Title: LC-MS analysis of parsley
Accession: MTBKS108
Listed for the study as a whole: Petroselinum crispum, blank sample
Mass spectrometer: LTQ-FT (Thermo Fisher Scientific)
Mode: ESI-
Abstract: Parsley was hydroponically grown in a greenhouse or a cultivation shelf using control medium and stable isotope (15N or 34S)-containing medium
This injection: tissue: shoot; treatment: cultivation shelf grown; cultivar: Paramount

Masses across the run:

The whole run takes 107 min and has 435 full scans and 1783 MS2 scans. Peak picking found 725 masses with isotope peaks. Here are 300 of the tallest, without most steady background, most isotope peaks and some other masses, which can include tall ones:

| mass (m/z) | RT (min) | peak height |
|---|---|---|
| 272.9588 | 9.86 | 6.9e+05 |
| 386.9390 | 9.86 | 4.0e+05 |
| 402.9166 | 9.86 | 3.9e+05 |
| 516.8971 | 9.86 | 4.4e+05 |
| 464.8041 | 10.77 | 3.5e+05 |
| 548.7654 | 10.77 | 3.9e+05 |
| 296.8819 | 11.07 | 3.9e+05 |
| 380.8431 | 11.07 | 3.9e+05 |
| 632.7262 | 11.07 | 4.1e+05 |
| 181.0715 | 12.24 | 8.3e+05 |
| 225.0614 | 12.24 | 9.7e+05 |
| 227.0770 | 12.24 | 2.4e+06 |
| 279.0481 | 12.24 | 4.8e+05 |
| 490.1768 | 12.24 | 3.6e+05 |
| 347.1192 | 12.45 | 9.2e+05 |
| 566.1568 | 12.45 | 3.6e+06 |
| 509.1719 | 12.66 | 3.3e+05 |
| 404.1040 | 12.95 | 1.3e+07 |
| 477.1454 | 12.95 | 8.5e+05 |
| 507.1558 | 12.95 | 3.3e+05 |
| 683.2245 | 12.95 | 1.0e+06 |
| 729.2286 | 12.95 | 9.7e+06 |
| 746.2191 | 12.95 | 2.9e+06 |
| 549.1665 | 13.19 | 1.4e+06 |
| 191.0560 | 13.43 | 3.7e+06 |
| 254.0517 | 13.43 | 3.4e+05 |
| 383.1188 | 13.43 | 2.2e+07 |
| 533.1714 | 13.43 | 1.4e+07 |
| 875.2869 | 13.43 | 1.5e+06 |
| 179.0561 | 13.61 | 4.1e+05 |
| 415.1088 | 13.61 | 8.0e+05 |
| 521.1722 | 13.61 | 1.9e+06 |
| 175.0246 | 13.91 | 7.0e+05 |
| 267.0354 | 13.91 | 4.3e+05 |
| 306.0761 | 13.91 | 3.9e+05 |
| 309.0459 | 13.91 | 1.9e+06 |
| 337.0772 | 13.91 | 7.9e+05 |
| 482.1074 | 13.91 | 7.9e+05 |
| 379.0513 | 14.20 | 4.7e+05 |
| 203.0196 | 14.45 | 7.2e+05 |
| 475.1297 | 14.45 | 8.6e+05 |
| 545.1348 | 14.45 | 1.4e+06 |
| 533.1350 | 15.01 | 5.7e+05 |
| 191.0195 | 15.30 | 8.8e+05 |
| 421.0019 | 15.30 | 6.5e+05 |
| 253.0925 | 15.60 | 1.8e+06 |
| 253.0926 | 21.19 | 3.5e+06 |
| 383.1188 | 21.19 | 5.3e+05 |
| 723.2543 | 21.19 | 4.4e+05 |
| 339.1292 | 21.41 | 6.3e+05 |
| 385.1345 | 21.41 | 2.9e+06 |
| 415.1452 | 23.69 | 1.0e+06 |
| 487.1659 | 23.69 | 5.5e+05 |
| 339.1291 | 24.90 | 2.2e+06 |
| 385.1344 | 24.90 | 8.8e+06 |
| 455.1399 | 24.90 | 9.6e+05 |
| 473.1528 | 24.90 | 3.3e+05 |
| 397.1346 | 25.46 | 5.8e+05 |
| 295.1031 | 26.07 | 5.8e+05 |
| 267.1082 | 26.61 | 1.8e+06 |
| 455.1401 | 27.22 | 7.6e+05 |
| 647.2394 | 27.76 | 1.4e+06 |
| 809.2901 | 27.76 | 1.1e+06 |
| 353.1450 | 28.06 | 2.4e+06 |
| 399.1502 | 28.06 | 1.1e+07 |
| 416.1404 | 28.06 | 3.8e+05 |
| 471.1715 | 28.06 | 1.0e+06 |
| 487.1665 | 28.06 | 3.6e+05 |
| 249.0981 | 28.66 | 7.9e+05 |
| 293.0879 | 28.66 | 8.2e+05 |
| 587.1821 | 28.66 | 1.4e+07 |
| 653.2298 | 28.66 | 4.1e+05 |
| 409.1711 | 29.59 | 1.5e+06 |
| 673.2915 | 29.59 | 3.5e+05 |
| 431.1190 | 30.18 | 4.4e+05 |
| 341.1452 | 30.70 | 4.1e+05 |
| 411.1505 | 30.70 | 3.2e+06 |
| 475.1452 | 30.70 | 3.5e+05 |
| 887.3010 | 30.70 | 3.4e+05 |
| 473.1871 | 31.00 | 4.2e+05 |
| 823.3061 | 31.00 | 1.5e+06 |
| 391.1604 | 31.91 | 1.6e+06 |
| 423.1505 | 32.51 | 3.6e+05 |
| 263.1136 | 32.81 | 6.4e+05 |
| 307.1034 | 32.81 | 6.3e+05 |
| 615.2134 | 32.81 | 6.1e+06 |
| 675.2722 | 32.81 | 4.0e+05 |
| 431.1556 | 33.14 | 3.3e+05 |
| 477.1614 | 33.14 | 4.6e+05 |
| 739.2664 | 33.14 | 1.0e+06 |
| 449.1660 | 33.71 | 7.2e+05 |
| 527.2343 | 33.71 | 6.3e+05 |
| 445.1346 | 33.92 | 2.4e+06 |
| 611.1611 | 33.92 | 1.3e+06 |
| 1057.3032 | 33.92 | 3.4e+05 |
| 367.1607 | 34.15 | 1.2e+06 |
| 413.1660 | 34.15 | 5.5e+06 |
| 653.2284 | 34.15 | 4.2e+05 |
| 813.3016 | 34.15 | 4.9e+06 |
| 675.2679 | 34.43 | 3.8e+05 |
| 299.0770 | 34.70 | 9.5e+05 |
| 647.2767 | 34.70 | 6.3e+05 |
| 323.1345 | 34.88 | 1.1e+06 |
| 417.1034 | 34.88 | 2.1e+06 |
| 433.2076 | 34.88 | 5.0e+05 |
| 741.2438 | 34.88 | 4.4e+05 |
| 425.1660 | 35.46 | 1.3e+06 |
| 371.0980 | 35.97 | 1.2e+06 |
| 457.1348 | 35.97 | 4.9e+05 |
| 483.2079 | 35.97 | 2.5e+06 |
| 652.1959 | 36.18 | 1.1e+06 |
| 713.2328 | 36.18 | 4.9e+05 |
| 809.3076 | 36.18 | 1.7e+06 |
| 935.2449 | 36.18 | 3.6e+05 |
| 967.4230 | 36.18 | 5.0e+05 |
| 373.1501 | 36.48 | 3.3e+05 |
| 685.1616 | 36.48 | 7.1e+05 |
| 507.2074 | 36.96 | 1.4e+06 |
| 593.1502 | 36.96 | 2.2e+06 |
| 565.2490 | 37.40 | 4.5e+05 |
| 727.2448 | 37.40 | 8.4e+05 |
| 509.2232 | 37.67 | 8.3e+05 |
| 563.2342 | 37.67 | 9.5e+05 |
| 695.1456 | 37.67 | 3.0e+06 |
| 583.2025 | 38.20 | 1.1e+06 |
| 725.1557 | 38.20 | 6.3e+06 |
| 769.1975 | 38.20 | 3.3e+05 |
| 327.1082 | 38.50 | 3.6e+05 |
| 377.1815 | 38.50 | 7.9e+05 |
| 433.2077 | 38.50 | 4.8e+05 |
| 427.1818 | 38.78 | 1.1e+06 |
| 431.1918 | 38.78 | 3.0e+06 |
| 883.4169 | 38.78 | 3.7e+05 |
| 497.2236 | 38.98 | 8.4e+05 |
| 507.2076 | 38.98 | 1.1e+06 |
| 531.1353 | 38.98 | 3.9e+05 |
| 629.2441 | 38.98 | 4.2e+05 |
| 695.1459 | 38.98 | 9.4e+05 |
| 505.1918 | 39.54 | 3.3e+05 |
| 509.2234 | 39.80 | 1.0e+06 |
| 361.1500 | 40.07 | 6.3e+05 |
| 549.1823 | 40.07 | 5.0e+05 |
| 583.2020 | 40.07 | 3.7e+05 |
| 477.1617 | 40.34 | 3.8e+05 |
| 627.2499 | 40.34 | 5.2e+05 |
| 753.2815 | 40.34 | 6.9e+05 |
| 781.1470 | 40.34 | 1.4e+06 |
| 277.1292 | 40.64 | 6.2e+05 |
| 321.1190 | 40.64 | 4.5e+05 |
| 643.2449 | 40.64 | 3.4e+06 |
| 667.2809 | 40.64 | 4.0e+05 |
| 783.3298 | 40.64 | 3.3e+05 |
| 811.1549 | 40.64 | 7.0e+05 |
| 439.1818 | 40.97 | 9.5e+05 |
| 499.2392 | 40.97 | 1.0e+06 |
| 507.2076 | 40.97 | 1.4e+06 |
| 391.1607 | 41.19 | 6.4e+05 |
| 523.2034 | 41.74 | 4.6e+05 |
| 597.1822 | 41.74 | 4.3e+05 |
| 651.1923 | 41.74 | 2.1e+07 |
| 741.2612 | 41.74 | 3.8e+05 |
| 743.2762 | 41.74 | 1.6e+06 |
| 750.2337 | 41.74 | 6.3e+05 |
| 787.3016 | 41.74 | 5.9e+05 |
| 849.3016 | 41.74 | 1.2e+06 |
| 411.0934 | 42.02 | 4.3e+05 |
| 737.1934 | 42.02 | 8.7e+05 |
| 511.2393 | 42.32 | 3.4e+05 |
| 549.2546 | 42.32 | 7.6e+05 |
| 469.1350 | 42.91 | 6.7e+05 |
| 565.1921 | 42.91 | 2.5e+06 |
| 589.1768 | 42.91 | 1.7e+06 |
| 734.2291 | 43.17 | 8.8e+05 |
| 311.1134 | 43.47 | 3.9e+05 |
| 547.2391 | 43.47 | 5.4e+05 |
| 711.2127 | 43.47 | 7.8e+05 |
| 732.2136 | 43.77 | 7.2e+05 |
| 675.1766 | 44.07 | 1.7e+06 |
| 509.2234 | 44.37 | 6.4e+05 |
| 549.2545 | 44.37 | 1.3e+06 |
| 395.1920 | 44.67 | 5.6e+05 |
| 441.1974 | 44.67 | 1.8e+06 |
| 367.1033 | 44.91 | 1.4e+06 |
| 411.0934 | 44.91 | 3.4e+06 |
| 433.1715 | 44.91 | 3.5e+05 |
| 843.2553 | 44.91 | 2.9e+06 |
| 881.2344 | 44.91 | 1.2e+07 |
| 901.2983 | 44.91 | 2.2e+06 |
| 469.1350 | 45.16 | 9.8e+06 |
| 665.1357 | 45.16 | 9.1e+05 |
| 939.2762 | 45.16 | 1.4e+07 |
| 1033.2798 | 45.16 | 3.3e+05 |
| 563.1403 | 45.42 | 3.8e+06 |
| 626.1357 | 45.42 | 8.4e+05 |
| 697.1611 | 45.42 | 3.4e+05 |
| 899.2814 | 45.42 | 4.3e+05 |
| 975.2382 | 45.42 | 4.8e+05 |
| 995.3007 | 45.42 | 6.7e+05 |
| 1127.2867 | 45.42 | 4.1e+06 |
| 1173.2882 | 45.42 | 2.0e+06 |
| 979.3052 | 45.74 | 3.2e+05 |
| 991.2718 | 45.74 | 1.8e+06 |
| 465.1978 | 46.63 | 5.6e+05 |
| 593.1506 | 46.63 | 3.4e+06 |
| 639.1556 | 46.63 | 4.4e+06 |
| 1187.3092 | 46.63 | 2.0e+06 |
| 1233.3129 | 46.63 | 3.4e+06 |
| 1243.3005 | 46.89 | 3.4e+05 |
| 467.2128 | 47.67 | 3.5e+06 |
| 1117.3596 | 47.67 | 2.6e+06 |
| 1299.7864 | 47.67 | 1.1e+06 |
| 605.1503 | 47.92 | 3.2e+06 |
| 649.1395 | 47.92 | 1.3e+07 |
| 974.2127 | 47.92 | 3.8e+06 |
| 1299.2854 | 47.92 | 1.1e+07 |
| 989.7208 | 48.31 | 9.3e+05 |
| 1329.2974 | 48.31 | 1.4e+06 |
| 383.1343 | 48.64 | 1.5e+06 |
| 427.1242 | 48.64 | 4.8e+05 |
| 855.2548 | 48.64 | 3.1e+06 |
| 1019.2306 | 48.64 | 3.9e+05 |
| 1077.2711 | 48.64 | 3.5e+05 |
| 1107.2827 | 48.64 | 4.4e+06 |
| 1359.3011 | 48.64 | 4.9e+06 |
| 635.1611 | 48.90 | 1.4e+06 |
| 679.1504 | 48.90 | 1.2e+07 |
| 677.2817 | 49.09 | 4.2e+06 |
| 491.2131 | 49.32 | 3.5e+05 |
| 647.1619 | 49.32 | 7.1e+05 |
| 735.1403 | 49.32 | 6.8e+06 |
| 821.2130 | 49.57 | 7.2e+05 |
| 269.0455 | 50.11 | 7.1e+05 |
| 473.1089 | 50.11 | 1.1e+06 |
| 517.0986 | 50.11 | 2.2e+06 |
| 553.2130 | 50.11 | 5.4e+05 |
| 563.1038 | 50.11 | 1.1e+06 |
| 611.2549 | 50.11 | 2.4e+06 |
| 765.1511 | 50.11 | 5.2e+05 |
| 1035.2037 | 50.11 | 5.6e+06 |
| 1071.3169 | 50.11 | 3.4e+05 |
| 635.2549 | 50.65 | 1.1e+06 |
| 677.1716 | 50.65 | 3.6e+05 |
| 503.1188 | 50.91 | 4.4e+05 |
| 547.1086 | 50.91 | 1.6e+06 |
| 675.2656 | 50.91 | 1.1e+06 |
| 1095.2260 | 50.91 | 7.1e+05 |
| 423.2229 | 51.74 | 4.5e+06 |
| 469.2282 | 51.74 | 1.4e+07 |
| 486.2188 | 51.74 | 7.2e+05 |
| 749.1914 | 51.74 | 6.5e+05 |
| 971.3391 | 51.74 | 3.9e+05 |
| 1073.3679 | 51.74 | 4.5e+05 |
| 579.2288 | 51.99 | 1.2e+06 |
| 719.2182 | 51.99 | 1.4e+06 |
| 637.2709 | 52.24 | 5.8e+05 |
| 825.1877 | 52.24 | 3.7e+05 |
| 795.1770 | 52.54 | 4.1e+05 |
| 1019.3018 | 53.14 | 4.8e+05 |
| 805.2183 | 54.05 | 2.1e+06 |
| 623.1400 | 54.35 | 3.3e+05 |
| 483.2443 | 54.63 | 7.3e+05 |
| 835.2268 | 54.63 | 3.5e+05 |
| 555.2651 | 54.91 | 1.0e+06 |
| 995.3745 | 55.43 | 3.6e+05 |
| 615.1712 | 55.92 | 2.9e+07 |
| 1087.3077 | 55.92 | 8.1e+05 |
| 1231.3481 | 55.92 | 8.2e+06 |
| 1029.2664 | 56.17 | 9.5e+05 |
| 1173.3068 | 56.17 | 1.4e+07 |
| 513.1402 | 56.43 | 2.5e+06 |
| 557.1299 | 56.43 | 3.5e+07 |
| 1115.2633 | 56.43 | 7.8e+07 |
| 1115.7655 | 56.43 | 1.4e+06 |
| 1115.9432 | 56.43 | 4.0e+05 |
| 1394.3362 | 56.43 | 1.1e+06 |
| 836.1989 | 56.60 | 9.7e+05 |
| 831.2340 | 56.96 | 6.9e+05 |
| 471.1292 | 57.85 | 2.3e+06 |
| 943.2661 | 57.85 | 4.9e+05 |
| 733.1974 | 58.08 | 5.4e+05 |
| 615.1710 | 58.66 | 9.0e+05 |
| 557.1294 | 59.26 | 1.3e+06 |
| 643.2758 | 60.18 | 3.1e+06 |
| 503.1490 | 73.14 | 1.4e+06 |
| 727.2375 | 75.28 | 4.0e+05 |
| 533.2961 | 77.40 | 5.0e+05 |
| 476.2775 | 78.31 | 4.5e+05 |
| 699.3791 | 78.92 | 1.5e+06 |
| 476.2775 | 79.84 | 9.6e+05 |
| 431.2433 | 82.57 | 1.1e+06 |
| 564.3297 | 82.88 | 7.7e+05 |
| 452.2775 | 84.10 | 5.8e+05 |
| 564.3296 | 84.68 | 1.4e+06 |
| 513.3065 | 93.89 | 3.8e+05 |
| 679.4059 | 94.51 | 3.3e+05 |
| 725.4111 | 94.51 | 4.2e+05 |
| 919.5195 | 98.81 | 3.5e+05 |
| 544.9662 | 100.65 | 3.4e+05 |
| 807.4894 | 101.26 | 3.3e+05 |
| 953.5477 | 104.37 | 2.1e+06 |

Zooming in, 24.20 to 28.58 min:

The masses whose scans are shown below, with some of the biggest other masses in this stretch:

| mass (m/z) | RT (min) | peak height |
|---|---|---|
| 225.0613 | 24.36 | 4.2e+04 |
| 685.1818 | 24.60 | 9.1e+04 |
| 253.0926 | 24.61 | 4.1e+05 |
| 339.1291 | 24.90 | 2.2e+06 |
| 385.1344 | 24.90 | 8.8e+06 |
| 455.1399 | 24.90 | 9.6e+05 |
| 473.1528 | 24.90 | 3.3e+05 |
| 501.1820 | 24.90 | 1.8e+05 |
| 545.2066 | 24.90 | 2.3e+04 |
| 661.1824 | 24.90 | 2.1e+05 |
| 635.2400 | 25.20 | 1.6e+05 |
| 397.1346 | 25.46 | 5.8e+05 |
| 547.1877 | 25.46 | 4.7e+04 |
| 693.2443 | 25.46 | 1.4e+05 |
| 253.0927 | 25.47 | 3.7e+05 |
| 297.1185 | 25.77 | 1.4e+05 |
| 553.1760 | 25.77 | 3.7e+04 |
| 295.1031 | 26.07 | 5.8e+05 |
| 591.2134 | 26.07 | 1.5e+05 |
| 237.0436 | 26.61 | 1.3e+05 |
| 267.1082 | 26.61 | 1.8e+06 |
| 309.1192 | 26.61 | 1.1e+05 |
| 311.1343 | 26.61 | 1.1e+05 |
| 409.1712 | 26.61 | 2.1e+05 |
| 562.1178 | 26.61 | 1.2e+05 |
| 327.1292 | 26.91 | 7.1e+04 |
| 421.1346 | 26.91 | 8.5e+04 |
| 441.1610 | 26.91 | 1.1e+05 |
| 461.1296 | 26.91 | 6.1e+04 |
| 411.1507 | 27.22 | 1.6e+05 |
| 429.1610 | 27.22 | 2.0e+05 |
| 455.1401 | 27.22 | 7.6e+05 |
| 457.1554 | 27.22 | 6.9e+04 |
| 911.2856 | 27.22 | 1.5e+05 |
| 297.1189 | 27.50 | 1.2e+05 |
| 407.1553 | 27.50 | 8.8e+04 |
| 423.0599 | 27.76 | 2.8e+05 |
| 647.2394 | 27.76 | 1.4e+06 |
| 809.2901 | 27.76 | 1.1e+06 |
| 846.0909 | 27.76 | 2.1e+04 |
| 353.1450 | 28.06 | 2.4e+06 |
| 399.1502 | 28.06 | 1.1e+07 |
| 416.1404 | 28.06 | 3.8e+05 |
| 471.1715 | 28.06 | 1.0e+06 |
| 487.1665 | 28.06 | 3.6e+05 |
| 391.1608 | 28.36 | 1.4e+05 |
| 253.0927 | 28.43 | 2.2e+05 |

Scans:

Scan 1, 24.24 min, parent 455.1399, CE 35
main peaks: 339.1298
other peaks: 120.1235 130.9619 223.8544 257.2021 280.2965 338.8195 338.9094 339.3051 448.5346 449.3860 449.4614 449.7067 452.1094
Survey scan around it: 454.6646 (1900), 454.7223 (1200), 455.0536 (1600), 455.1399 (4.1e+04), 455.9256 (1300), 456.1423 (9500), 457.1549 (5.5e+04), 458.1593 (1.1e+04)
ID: Candidate ion formulas, none certain: C17H27O14- 0.16.

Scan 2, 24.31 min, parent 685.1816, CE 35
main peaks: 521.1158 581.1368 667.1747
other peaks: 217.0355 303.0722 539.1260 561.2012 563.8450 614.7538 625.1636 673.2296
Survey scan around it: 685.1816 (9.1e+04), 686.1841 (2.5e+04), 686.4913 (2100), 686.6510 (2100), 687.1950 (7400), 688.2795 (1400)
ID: Neutral losses: C6H10O4 to 539.1260. Candidate ion formulas, none certain: C39H29N2O10- 0.57. Top candidate: [M-H]- of C39H30N2O10. If C39H29N2O10-: fragments: 667.1747 C39H27N2O9-, 625.1636 C37H25N2O8-, 581.1368 C35H21N2O7-, 539.1260 C33H19N2O6-, 521.1158 C33H17N2O5-, 303.0722 C12H15O9-, 217.0355 C8H9O7-.

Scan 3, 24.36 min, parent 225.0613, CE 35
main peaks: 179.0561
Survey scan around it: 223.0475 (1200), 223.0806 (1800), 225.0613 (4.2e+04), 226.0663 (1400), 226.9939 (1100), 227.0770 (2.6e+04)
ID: Composition C7H13O8-; not identified further.
Fragment ions: m/z 179.0561 C6H11O6- (CH2O2 lost)

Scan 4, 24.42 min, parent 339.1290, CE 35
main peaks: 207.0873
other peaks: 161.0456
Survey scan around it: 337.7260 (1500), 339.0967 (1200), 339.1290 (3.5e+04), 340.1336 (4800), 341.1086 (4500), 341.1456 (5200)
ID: Composition C13H23O10-; not identified further. Class: Organooxygen compounds.
Fragment ions: m/z 207.0873 C8H15O6-; m/z 161.0456 C6H9O5-

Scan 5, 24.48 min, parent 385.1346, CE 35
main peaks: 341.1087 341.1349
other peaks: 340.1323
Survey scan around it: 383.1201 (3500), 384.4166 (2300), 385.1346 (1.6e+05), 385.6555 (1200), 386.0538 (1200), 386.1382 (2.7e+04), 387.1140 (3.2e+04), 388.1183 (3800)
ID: Composition C14H25O12-; not identified further. Class: Organooxygen compounds. Another ion of the same compound would help confirm this.
Fragment ions: m/z 341.1087 C12H21O11- (C2H4O lost)

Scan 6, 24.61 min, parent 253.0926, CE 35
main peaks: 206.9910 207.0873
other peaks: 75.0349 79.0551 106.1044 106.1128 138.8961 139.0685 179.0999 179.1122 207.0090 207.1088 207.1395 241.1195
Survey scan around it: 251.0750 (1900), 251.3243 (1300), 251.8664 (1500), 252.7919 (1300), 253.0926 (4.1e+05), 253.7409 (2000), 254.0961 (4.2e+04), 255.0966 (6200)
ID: Best ion formula, uncertain: C9H17O8-.
Fragment ions: m/z 207.0873 C8H15O6- (CH2O2 lost); m/z 79.0551 C6H7-

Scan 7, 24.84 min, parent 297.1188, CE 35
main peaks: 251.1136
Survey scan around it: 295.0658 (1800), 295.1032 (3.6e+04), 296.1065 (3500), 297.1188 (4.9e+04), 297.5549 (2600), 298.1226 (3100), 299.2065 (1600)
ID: Composition C11H21O9-; not identified further.
Fragment ions: m/z 251.1136 C10H19O7- (CH2O2 lost)

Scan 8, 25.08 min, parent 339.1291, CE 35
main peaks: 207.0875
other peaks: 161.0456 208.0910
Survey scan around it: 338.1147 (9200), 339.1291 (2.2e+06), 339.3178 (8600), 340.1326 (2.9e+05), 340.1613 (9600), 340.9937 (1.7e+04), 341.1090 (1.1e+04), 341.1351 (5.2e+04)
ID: Composition C13H23O10-; not identified further. Class: Organooxygen compounds.
Fragment ions: m/z 207.0875 C8H15O6-; m/z 161.0456 C6H9O5-

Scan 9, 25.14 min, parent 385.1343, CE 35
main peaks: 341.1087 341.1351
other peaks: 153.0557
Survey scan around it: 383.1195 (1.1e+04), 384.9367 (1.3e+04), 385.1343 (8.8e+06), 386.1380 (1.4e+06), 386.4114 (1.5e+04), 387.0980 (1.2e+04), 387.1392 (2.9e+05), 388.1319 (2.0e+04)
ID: Composition C14H25O12-; not identified further. Another ion of the same compound would help confirm this.
Fragment ions: m/z 341.1087 C12H21O11- (C2H4O lost); m/z 153.0557 C8H9O3-

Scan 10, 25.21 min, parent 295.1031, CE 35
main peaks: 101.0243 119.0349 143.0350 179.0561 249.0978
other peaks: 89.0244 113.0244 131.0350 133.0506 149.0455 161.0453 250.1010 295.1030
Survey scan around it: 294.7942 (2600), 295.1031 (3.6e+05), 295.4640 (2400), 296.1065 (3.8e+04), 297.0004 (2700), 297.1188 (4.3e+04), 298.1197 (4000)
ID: Composition C11H19O9-; not identified further.
Fragment ions: m/z 295.1030 C11H19O9- (precursor); m/z 249.0978 C10H17O7- (CH2O2 lost); m/z 179.0561 C6H11O6-; m/z 161.0453 C6H9O5-; m/z 149.0455 C5H9O5-; m/z 143.0350 C6H7O4-; m/z 133.0506 C5H9O4-; m/z 131.0350 C5H7O4-; m/z 119.0349 C4H7O4-; m/z 113.0244 C5H5O3-; m/z 101.0243 C4H5O3-; m/z 89.0244 C3H5O3-

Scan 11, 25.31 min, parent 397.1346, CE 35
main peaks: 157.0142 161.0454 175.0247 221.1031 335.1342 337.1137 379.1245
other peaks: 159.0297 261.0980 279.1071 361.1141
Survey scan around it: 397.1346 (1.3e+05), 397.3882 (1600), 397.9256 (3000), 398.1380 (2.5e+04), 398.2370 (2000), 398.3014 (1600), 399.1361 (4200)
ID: Composition C15H25O12-; not identified further.
Fragment ions: m/z 379.1245 C15H23O11- (H2O lost); m/z 361.1141 C15H21O10- (2 H2O lost); m/z 337.1137 C13H21O10- (C2H4O2 lost); m/z 335.1342 C14H23O9- (CH2O3 lost); m/z 261.0980 C11H17O7-; m/z 221.1031 C9H17O6-; m/z 175.0247 C6H7O6-; m/z 161.0454 C6H9O5-; m/z 159.0297 C6H7O5-; m/z 157.0142 C6H5O5-

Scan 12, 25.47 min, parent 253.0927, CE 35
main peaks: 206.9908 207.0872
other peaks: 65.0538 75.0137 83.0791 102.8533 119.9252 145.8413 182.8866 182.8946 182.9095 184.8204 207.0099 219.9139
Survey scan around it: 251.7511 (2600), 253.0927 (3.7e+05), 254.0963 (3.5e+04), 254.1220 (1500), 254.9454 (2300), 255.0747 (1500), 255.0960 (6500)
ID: Composition C9H17O8-; not identified further.
Fragment ions: m/z 207.0872 C8H15O6- (CH2O2 lost)

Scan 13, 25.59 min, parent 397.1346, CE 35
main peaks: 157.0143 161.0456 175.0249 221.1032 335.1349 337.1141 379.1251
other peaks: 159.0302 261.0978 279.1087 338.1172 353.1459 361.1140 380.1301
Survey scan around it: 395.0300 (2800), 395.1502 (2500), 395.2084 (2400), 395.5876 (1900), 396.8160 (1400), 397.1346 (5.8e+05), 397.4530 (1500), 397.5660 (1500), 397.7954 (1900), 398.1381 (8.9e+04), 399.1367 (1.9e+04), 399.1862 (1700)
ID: Composition C15H25O12-; not identified further.
Fragment ions: m/z 379.1251 C15H23O11- (H2O lost); m/z 361.1140 C15H21O10- (2 H2O lost); m/z 353.1459 C14H25O10- (CO2 lost); m/z 337.1141 C13H21O10- (C2H4O2 lost); m/z 335.1349 C14H23O9- (CH2O3 lost); m/z 279.1087 C11H19O8-; m/z 261.0978 C11H17O7-; m/z 221.1032 C9H17O6-; m/z 175.0249 C6H7O6-; m/z 161.0456 C6H9O5-; m/z 159.0302 C6H7O5-; m/z 157.0143 C6H5O5-

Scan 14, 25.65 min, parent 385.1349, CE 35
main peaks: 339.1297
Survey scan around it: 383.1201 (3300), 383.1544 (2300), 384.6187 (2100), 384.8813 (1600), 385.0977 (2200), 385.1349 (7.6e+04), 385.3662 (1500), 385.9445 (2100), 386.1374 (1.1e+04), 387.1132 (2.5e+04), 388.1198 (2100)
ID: Composition C14H25O12-; not identified further.
Fragment ions: m/z 339.1297 C13H23O10- (CH2O2 lost)

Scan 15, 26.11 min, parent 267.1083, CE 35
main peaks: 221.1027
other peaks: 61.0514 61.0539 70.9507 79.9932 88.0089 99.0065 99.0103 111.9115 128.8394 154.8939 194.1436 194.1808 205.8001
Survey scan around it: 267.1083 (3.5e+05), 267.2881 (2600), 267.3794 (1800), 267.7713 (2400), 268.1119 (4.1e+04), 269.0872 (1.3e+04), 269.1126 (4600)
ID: Best ion formula, uncertain: C10H19O8-. Some main peaks are unassigned, so the spectrum may be mixed.

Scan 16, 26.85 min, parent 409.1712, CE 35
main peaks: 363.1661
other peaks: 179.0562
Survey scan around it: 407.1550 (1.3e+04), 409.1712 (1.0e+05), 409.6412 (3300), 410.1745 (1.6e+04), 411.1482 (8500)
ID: Composition C17H29O11-; not identified further.
Fragment ions: m/z 363.1661 C16H27O9- (CH2O2 lost); m/z 179.0562 C6H11O6-

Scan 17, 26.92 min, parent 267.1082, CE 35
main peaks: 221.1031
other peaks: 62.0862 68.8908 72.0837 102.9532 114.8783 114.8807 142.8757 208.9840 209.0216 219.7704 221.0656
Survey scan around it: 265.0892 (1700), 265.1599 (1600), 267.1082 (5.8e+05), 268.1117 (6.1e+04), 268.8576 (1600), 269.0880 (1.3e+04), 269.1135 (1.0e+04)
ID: Best ion formula, uncertain: C10H19O8-.
Fragment ions: m/z 221.1031 C9H17O6- (CH2O2 lost)

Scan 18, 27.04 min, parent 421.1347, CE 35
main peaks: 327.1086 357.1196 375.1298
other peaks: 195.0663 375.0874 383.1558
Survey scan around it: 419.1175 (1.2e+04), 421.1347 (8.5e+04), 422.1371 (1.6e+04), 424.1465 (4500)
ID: Composition C17H25O12-; not identified further.
Fragment ions: m/z 375.1298 C16H23O10- (CH2O2 lost); m/z 357.1196 C16H21O9- (CH2O2 + H2O lost); m/z 327.1086 C15H19O8- (C2H6O4 lost); m/z 195.0663 C10H11O4-

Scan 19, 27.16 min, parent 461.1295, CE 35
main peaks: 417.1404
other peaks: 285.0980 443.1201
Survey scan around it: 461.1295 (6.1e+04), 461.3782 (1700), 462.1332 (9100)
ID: Ion C19H25O13-; neutral C19H26O13, RDBE 7; structure open.
Fragment ions: m/z 443.1201 C19H23O12- (H2O lost); m/z 417.1404 C18H25O11- (CO2 lost); m/z 285.0980 C13H17O7-

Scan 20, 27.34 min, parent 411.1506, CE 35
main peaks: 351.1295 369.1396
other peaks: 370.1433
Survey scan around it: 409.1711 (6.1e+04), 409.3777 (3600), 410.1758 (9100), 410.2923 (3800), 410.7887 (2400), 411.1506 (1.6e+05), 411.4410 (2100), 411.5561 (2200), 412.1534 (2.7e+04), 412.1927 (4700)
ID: Composition C16H27O12-; not identified further.
Fragment ions: m/z 369.1396 C14H25O11- (C2H2O lost); m/z 351.1295 C14H23O10- (C2H4O2 lost)

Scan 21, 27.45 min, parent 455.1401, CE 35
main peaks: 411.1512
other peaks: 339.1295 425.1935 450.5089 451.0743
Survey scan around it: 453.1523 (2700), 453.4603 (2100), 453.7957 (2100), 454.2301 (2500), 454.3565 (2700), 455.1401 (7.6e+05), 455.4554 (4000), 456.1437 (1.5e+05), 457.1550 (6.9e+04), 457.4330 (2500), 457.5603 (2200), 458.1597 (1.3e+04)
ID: Neutral losses: CO2 to 411.1512. Candidate ion formulas, none certain: C17H27O14- 0.35.

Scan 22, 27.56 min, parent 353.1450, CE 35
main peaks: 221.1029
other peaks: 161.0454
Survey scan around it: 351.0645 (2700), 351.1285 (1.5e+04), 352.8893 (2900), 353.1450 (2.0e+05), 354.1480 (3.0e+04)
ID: Composition C14H25O10-; not identified further. Class: Organooxygen compounds.
Fragment ions: m/z 221.1029 C9H17O6-; m/z 161.0454 C6H9O5-

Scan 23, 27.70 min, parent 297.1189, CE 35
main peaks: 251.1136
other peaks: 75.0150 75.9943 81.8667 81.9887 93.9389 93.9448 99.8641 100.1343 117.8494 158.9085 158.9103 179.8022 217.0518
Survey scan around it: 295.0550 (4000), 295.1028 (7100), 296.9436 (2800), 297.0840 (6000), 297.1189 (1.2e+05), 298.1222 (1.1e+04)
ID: Best ion formula, uncertain: C11H21O9-.
Fragment ions: m/z 251.1136 C10H19O7- (CH2O2 lost)

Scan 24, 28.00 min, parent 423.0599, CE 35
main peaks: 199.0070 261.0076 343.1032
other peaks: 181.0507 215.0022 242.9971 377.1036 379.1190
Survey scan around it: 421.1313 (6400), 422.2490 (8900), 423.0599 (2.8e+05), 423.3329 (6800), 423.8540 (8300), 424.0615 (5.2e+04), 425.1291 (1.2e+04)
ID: Ion C15H19O12S-, likely [M-H]- of C15H20O12S; structure open.
Possible structures for C15H20O12S [M-H]- (probability): 0.07 O=C(O)C(Cc1ccc(OS(=O)(=O)O)cc1)OC1OC(CO)C(O)C(O)C1O (in silico); 0.05 O=C(OC1OC(CO)C(O)C(O)C1O)C(O)Cc1ccc(OS(=O)(=O)O)cc1 (in silico); 0.88 not listed
Fragment ions: m/z 343.1032 C15H19O9- (SO3 lost); m/z 261.0076 C9H9O7S-; m/z 242.9971 C9H7O6S-; m/z 215.0022 C8H7O5S-; m/z 199.0070 C8H7O4S-; m/z 181.0507 C9H9O4-

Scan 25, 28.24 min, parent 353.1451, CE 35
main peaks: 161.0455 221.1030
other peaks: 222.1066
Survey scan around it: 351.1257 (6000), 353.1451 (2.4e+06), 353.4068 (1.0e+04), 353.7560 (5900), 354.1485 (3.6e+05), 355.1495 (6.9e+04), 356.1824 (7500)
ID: Composition C14H25O10-; not identified further. Class: Organooxygen compounds.
Fragment ions: m/z 221.1030 C9H17O6-; m/z 161.0455 C6H9O5-

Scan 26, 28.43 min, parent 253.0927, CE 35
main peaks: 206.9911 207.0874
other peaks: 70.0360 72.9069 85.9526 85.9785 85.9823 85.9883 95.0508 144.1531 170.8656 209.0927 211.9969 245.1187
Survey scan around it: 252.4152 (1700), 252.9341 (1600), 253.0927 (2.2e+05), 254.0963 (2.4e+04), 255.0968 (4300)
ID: Best ion formula, uncertain: C9H17O8-. Some main peaks are unassigned, so the spectrum may be mixed.

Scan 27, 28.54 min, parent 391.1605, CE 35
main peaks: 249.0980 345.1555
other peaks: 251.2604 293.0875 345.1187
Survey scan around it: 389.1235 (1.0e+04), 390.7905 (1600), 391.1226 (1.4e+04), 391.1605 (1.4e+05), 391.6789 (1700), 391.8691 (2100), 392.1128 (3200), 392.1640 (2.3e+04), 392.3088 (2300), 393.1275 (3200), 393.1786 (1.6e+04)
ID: Best ion formula, uncertain: C17H27O10-.
Fragment ions: m/z 345.1555 C16H25O8- (CH2O2 lost); m/z 345.1187 C15H21O9- (C2H6O lost); m/z 293.0875 C11H17O9- (C6H10O lost); m/z 249.0980 C10H17O7-

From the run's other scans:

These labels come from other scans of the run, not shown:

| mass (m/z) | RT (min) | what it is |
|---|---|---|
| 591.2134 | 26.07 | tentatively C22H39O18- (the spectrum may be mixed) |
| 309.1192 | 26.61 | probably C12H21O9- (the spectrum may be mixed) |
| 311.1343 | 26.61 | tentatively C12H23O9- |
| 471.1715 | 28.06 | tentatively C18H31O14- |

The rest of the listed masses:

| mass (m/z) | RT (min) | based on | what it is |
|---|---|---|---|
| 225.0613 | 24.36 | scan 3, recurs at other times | C7H13O8- (perhaps background, or a peak's tail) |
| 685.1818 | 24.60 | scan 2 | unknown |
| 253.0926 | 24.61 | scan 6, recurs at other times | tentatively C9H17O8- (perhaps background, or a peak's tail) |
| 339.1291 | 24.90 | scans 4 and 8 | C13H23O10- |
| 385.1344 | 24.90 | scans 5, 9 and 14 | probably C14H25O12- |
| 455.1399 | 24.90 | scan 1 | unknown |
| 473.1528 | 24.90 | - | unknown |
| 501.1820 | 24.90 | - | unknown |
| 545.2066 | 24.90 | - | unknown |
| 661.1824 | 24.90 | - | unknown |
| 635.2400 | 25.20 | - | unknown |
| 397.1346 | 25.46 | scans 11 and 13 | C15H25O12- |
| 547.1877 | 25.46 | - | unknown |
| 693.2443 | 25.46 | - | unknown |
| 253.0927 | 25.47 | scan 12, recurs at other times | C9H17O8- (perhaps background, or a peak's tail) |
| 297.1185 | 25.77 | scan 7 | C11H21O9- |
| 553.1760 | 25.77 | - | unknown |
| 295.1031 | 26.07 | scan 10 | C11H19O9- |
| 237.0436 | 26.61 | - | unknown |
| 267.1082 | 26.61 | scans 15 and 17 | tentatively C10H19O8- (the spectrum may be mixed) |
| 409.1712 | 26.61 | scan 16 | C17H29O11- |
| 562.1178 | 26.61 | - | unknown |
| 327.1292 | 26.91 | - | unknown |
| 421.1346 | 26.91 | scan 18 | C17H25O12- |
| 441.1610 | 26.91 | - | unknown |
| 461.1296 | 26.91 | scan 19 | C19H25O13- |
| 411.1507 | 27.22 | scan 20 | C16H27O12- |
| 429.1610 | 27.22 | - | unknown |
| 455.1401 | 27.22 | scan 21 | unknown |
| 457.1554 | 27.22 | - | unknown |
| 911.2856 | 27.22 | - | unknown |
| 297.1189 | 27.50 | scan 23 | tentatively C11H21O9- |
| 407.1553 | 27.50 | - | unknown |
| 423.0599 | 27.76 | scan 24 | probably C15H20O12S [M-H]- |
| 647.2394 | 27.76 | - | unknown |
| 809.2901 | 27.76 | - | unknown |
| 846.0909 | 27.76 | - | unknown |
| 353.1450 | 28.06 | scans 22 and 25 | C14H25O10-, which with 399.1502 and 416.1404 fits [M-H]- of C14H26O10 |
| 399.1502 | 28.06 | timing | probably [M+HCOO]- of the molecule that gives 353.1450 (C14H26O10) |
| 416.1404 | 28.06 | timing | probably [M+NO3]- of the molecule that gives 353.1450 (C14H26O10) |
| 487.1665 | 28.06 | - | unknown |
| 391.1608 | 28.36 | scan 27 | tentatively C17H27O10- |
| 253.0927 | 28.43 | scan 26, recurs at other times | tentatively C9H17O8- (the spectrum may be mixed) (perhaps background, or a peak's tail) |

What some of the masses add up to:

- At 28.06 min, 3 masses probably come from one molecule, C14H26O10: 353.1450 [M-H]-, 399.1502 [M+HCOO]- and 416.1404 [M+NO3]-.